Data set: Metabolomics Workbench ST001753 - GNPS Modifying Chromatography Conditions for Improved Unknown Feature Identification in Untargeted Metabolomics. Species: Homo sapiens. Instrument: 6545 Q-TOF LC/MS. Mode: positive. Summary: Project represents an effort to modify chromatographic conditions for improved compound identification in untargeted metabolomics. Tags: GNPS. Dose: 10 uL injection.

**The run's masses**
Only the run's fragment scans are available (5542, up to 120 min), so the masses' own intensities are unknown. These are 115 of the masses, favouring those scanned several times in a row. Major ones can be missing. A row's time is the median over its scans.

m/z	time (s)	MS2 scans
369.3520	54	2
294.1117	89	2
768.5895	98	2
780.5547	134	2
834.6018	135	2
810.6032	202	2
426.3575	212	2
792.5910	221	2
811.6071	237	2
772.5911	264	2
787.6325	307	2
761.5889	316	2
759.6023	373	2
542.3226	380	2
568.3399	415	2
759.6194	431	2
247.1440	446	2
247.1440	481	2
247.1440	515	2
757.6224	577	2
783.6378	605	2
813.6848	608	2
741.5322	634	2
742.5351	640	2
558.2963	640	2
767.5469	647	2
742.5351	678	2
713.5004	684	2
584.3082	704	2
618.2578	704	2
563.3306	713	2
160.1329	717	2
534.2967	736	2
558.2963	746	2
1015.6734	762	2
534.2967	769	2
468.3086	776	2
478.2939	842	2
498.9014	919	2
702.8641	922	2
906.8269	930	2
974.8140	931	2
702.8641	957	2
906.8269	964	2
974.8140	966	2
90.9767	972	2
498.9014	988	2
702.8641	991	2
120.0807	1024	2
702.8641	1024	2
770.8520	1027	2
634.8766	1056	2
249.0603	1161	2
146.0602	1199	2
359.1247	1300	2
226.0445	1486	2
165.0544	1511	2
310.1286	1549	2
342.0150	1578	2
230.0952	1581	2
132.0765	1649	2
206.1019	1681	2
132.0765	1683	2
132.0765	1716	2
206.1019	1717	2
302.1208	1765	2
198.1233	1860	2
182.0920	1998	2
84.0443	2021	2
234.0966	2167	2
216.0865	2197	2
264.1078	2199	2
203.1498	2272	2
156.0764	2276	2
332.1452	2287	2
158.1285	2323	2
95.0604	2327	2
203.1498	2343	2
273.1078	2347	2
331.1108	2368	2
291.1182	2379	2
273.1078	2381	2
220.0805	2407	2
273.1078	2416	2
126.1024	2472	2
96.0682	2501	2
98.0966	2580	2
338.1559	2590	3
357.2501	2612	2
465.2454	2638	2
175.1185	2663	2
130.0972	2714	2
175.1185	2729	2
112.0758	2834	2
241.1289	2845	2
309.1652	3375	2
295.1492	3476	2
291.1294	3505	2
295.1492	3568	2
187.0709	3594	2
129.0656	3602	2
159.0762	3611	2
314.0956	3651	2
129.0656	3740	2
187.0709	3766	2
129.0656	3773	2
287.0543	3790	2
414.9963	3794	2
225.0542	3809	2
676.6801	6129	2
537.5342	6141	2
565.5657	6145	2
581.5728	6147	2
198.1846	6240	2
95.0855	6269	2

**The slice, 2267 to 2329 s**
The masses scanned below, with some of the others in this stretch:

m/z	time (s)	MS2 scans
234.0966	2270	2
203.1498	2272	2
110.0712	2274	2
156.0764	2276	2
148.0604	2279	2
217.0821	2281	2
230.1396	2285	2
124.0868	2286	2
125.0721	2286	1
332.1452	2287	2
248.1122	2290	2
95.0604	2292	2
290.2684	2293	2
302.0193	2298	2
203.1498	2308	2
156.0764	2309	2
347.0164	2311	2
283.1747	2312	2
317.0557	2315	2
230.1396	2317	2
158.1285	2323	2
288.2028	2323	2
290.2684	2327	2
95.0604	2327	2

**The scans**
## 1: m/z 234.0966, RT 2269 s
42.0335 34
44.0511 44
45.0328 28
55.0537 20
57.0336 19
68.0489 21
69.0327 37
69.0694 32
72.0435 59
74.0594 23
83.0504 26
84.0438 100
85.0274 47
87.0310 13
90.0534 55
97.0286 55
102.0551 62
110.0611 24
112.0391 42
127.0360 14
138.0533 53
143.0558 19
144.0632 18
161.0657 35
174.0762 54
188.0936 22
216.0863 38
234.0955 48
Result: The ion is C9H16NO6+.
Annotated peaks:
- 42.0335 C2H4N+
- 45.0328 C2H5O+
- 55.0537 C4H7+
- 57.0336 C3H5O+
- 68.0489 C4H6N+
- 69.0327 C4H5O+
- 69.0694 C5H9+
- 72.0435 C3H6NO+
- 74.0594 C3H8NO+
- 83.0504 C5H7O+
- 84.0438 C4H6NO+
- 85.0274 C4H5O2+
- 97.0286 C5H5O2+
- 102.0551 C4H8NO2+
- 110.0611 C6H8NO+
- 112.0391 C5H6NO2+
- 174.0762 C7H12NO4+
- 216.0863 C9H14NO5+
- 234.0955 precursor

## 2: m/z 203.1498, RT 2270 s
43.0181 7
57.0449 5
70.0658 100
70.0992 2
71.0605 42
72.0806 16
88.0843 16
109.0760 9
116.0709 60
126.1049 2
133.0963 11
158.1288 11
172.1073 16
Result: [M+H]+ of Symmetric dimethylarginine (C8H18N4O2); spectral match. CN=C(NC)NCCCC(N)C(=O)O. Belongs to Organic acids and derivatives / Carboxylic acids and derivatives.
Annotated peaks:
- 57.0449 C2H5N2+
- 70.0658 C4H8N+
- 71.0605 C3H7N2+
- 72.0806 C4H10N+
- 116.0709 C5H10NO2+ from *CCCC(N)C(=O)O
- 133.0963 C5H13N2O2+ from *NCCCC(N)C(=O)O
- 158.1288 C7H16N3O+
- 172.1073 C7H14N3O2+

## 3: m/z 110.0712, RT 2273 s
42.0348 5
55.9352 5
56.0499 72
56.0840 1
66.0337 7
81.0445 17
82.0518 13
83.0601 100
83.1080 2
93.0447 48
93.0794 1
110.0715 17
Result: The ion is C5H8N3+.
Annotated peaks:
- 42.0348 C2H4N+
- 56.0499 C3H6N+
- 66.0337 C4H4N+
- 81.0445 C4H5N2+
- 83.0601 C4H7N2+
- 93.0447 C5H5N2+
- 110.0715 precursor

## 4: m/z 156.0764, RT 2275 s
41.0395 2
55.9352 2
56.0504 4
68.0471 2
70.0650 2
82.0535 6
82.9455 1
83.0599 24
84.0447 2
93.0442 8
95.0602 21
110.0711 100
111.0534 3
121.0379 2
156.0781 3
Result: Putatively histidine (C6H9N3O2, [M+H]+): n1c[nH]cc1CC(N)C(=O)O. Compound class: Carboxylic acids and derivatives.
Annotated peaks:
- 56.0504 C3H6N+
- 83.0599 C4H7N2+ from *Cc1c[nH]cn1
- 93.0442 C5H5N2+
- 95.0602 C5H7N2+
- 110.0711 C5H8N3+ histidine immonium
- 156.0781 precursor

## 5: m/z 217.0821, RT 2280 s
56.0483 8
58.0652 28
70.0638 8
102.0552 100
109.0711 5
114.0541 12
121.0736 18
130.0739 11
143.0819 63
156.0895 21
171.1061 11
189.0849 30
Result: C8H13N2O5+; most likely C8H12N2O5 as [M+H]+. No structure assigned. Class: Carboxylic acids and derivatives.
Candidates, with the chance of each:
- 39% 2-[4-(carboxymethyl)-3-oxopiperazin-1-yl]acetic acid, O=C(O)CN1CCN(CC(=O)O)C(=O)C1 as [M+H]+
- 10% Ethylenediaminetriacetic acid, O=C(O)CNCCN(CC(=O)O)CC(=O)O as [M+H-H2O]+
- 51% something else
Annotated peaks:
- 56.0483 C3H6N+
- 58.0652 C3H8N+
- 70.0638 C4H8N+
- 102.0552 C4H8NO2+
- 114.0541 C5H8NO2+
- 143.0819 C6H11N2O2+

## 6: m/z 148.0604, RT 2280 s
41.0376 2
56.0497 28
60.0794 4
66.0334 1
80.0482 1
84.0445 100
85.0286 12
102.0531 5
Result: Neutral formula C5H9NO4 ([M+H]+); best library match glutamic acid, SMILES NC(CCC(=O)O)C(=O)O. Class: Carboxylic acids and derivatives.
Annotated peaks:
- 41.0376 C3H5+
- 56.0497 C3H6N+
- 84.0445 C4H6NO+
- 85.0286 C4H5O2+

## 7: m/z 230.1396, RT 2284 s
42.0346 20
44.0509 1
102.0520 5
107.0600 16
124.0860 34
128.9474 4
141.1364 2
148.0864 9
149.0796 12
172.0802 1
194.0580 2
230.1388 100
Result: The ion is C12H16N5+. Class: Diazines.
Annotated peaks:
- 42.0346 C2H4N+
- 107.0600 C6H7N2+
- 124.0860 C6H10N3+
- 148.0864 C8H10N3+
- 230.1388 precursor

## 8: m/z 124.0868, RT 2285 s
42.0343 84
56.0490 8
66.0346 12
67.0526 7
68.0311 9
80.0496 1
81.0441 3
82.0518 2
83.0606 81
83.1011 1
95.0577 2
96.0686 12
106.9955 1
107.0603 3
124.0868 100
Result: The ion is C6H10N3+. Possibly formed in the source.
Annotated peaks:
- 42.0343 C2H4N+
- 56.0490 C3H6N+
- 66.0346 C4H4N+
- 83.0606 C4H7N2+
- 107.0603 C6H7N2+
- 124.0868 precursor

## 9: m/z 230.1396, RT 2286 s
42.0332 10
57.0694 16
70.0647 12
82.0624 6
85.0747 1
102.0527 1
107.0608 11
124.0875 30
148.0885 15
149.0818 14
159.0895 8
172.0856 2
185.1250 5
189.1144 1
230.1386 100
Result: The ion is C12H16N5+. Class: Diazines. This scan alone may not settle the call.
Annotated peaks:
- 42.0332 C2H4N+
- 57.0694 C4H9+
- 70.0647 C4H8N+
- 107.0608 C6H7N2+
- 124.0875 C6H10N3+
- 149.0818 C7H9N4+
- 172.0856 C10H10N3+
- 189.1144 C10H13N4+
- 230.1386 precursor

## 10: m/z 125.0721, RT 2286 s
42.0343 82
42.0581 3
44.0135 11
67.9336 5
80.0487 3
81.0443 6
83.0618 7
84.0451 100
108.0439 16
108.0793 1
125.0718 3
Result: The ion is C6H9N2O+.
Annotated peaks:
- 42.0343 C2H4N+
- 44.0135 CH2NO+
- 81.0443 C4H5N2+
- 84.0451 C4H6NO+
- 108.0439 C6H6NO+
- 125.0718 precursor

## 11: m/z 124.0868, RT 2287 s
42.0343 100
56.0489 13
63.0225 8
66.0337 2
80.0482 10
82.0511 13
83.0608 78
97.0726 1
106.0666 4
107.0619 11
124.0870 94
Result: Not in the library, but it fragments like 2,3,5-Trimethylpyrazine (Cc1cnc(C)c(C)n1) offset by +0.9952 = +N -CH. So [M+H]+ of C6H9N3. The link is tentative.
Annotated peaks:
- 42.0343 C2H4N+
- 56.0489 C3H6N+
- 66.0337 C4H4N+
- 80.0482 C5H6N+
- 83.0608 C4H7N2+
- 124.0870 precursor

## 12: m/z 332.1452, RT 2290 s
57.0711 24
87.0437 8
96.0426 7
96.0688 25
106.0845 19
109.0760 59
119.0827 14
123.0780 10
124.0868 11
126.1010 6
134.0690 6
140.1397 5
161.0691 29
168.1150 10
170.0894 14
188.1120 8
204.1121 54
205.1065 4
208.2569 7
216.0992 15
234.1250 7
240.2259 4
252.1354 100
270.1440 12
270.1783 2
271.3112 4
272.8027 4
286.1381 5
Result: Ion formula probably C13H22N3O7+.
Candidates for C13H21N3O7 [M+H]+, with the chance of each:
- 11% Cn1cnc(CC(NCC(=O)C(O)C(O)C(O)CO)C(=O)O)c1 (in silico)
- 89% something else
Annotated peaks:
- 57.0711 C4H9+
- 87.0437 C4H7O2+
- 109.0760 C6H9N2+
- 119.0827 C4H11N2O2+
- 124.0868 C6H10N3+
- 204.1121 C11H14N3O+
- 205.1065 C9H17O5+
- 234.1250 C12H16N3O2+
- 252.1354 C12H18N3O3+
- 270.1440 C12H20N3O4+
- 286.1381 C12H20N3O5+

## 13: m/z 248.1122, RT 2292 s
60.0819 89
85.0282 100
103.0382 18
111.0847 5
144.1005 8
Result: [M+H]+ of CAR 3:1;O2, C10H17NO6 (rule-based lipid annotation).
Annotated peaks:
- 60.0819 C3H10N+
- 85.0282 C4H5O2+
- 103.0382 C4H7O3+
- 144.1005 C7H14NO2+

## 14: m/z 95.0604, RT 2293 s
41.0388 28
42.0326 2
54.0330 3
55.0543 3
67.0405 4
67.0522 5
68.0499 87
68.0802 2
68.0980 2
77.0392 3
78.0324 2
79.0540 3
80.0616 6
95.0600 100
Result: C5H7N2+; most likely C5H6N2 as [M+H]+. No structure assigned.
Annotated peaks:
- 41.0388 C3H5+
- 68.0499 C4H6N+
- 95.0600 precursor

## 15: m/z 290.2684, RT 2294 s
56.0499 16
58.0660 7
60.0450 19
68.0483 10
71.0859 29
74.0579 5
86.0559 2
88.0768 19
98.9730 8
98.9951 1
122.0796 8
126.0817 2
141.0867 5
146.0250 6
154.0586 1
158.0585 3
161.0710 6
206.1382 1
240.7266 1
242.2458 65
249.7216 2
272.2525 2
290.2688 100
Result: Tentatively N,N-bis(2-hydroxyethyl)dodecan-1-amine oxide, CCCCCCCCCCCC[N+]([O-])(CCO)CCO or a related isomer (C16H35NO3, [M+H]+). Class: Organonitrogen compounds.
Annotated peaks:
- 56.0499 C3H6N+
- 58.0660 C3H8N+
- 60.0450 C2H6NO+
- 68.0483 C4H6N+
- 71.0859 C5H11+
- 88.0768 C4H10NO+
- 242.2458 C15H32NO+
- 290.2688 precursor

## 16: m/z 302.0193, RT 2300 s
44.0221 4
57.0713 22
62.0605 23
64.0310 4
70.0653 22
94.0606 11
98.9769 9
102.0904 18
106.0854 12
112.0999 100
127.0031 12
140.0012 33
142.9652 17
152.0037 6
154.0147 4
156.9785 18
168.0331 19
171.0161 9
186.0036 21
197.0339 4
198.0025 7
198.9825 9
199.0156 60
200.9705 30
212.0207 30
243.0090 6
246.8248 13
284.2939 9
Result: Fragments with one fitting formula: 127.0031 C5H3O4+, 70.0653 C4H8N+, 62.0605 C2H8NO+. Possible markers: 70.0653 (proline immonium).

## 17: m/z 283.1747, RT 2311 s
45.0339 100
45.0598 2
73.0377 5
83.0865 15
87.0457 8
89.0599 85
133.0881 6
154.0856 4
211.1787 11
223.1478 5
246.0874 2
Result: [M+H]+ of C12H26O7; best candidate, uncertain: Hexaethylene glycol, OCCOCCOCCOCCOCCOCCO. Class: Organooxygen compounds.
Candidates for C12H26O7 [M+H]+, with the chance of each:
- 67% Hexaethylene glycol, OCCOCCOCCOCCOCCOCCO
- 33% something else
Annotated peaks:
- 45.0339 C2H5O+
- 83.0865 C6H11+
- 89.0599 C4H9O2+

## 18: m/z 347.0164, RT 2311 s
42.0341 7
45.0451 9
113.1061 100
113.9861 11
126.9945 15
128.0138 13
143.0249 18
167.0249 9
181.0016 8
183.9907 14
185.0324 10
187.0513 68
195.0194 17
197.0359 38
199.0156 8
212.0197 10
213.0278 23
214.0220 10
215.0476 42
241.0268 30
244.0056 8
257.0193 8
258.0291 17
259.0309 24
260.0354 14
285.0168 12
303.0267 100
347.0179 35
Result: Losses from the precursor: CO2 to 303.0267. Fragments with one fitting formula: 113.1061 C6H13N2+, 42.0341 C2H4N+.

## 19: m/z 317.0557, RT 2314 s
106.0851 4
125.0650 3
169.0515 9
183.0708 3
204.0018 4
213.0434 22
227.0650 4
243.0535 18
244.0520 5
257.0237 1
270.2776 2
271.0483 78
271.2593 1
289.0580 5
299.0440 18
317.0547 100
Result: Losses from the precursor: H2O to 299.0440. Candidate ion formulas, none certain: C10H13N4O6S+ 0.21.

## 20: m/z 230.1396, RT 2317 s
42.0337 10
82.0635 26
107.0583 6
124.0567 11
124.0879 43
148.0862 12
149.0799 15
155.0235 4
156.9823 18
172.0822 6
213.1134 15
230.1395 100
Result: The ion is C12H16N5+. This scan alone may not settle the call.

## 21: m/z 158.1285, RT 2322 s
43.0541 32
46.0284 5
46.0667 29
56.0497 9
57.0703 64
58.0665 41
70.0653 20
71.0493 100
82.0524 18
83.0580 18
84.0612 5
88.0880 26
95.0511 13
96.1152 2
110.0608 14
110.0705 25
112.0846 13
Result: Ion formula probably C7H16N3O+.
Annotated peaks:
- 43.0541 C3H7+
- 46.0284 CH4NO+
- 56.0497 C3H6N+
- 57.0703 C4H9+
- 70.0653 C4H8N+
- 71.0493 C4H7O+
- 110.0705 C5H8N3+

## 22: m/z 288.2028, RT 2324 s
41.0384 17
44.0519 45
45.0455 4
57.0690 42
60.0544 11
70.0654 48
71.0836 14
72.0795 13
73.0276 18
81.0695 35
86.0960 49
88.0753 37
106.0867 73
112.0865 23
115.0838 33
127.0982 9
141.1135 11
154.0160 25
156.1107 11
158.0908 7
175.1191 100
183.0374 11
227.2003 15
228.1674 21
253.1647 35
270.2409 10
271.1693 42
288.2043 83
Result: C12H26N5O3+; most likely C12H25N5O3 as [M+H]+. No structure assigned. Class: Carboxylic acids and derivatives.
Candidates for C12H25N5O3 [M+H]+, with the chance of each:
- 21% LR dipeptide, CC(C)CC(N)C(=O)NC(CCCN=C(N)N)C(=O)O
- 17% isoleucylarginine, CCC(C)C(N)C(=O)NC(CCCN=C(N)N)C(=O)O
- 5% Arginylleucine, CC(C)CC(NC(=O)C(N)CCCNC(=N)N)C(=O)O
- 57% something else
Annotated peaks:
- 41.0384 C3H5+
- 57.0690 C4H9+
- 70.0654 C4H8N+
- 72.0795 C4H10N+
- 73.0276 C3H5O2+
- 81.0695 C6H9+
- 86.0960 C5H12N+
- 88.0753 C4H10NO+
- 106.0867 C4H12NO2+
- 112.0865 C5H10N3+
- 127.0982 C5H11N4+
- 141.1135 C6H13N4+
- 175.1191 C6H15N4O2+
- 253.1647 C12H21N4O2+
- 288.2043 precursor

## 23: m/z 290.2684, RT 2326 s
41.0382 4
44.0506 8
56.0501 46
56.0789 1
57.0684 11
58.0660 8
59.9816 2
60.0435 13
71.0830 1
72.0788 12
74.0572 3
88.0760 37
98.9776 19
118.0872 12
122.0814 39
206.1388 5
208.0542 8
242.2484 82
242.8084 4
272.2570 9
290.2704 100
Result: Tentatively N,N-bis(2-hydroxyethyl)dodecan-1-amine oxide, CCCCCCCCCCCC[N+]([O-])(CCO)CCO or a related isomer (C16H35NO3, [M+H]+). Class: Organonitrogen compounds.
Candidates for C16H35NO3 [M+H]+, with the chance of each:
- 29% N,N-bis(2-hydroxyethyl)dodecan-1-amine oxide, CCCCCCCCCCCC[N+]([O-])(CCO)CCO
- 71% something else
Annotated peaks:
- 41.0382 C3H5+
- 44.0506 C2H6N+
- 56.0501 C3H6N+
- 58.0660 C3H8N+
- 60.0435 C2H6NO+
- 88.0760 C4H10NO+
- 118.0872 C5H12NO2+
- 122.0814 C4H12NO3+
- 242.2484 C15H32NO+
- 272.2570 C16H34NO2+
- 290.2704 precursor

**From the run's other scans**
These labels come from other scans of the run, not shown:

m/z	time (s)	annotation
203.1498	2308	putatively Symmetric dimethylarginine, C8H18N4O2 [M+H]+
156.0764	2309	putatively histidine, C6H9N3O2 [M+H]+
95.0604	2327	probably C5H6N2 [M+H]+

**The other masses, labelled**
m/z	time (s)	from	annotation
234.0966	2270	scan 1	C9H16NO6+
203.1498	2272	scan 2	putatively Symmetric dimethylarginine, C8H18N4O2 [M+H]+
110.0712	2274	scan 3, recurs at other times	C5H8N3+ (perhaps background, or a peak's tail)
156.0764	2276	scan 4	putatively histidine, C6H9N3O2 [M+H]+
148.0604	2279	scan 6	putatively glutamic acid, C5H9NO4 [M+H]+
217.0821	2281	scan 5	probably C8H12N2O5 [M+H]+
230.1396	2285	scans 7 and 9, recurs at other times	C12H16N5+ (perhaps background, or a peak's tail)
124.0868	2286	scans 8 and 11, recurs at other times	probably C6H9N3 [M+H]+ (perhaps background, or a peak's tail)
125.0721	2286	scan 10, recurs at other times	C6H9N2O+ (perhaps background, or a peak's tail)
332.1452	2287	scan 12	tentatively C13H22N3O7+
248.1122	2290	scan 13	CAR 3:1;O2, C10H17NO6 [M+H]+
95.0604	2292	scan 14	probably C5H6N2 [M+H]+
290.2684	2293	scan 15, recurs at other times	tentatively N,N-bis(2-hydroxyethyl)dodecan-1-amine oxide or an isomer, C16H35NO3 [M+H]+, usually a lab contaminant (perhaps background, or a peak's tail)
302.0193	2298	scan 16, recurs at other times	no label (perhaps background, or a peak's tail)
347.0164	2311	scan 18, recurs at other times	no label (perhaps background, or a peak's tail)
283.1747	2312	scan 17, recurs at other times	tentatively Hexaethylene glycol, C12H26O7 [M+H]+, usually a lab contaminant (perhaps background, or a peak's tail)
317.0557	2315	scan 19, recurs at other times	no label (perhaps background, or a peak's tail)
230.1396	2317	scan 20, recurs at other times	probably C12H16N5+ (perhaps background, or a peak's tail)
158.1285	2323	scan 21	tentatively C7H16N3O+
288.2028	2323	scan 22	probably C12H25N5O3 [M+H]+
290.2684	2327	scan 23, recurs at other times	tentatively N,N-bis(2-hydroxyethyl)dodecan-1-amine oxide or an isomer, C16H35NO3 [M+H]+, usually a lab contaminant (perhaps background, or a peak's tail)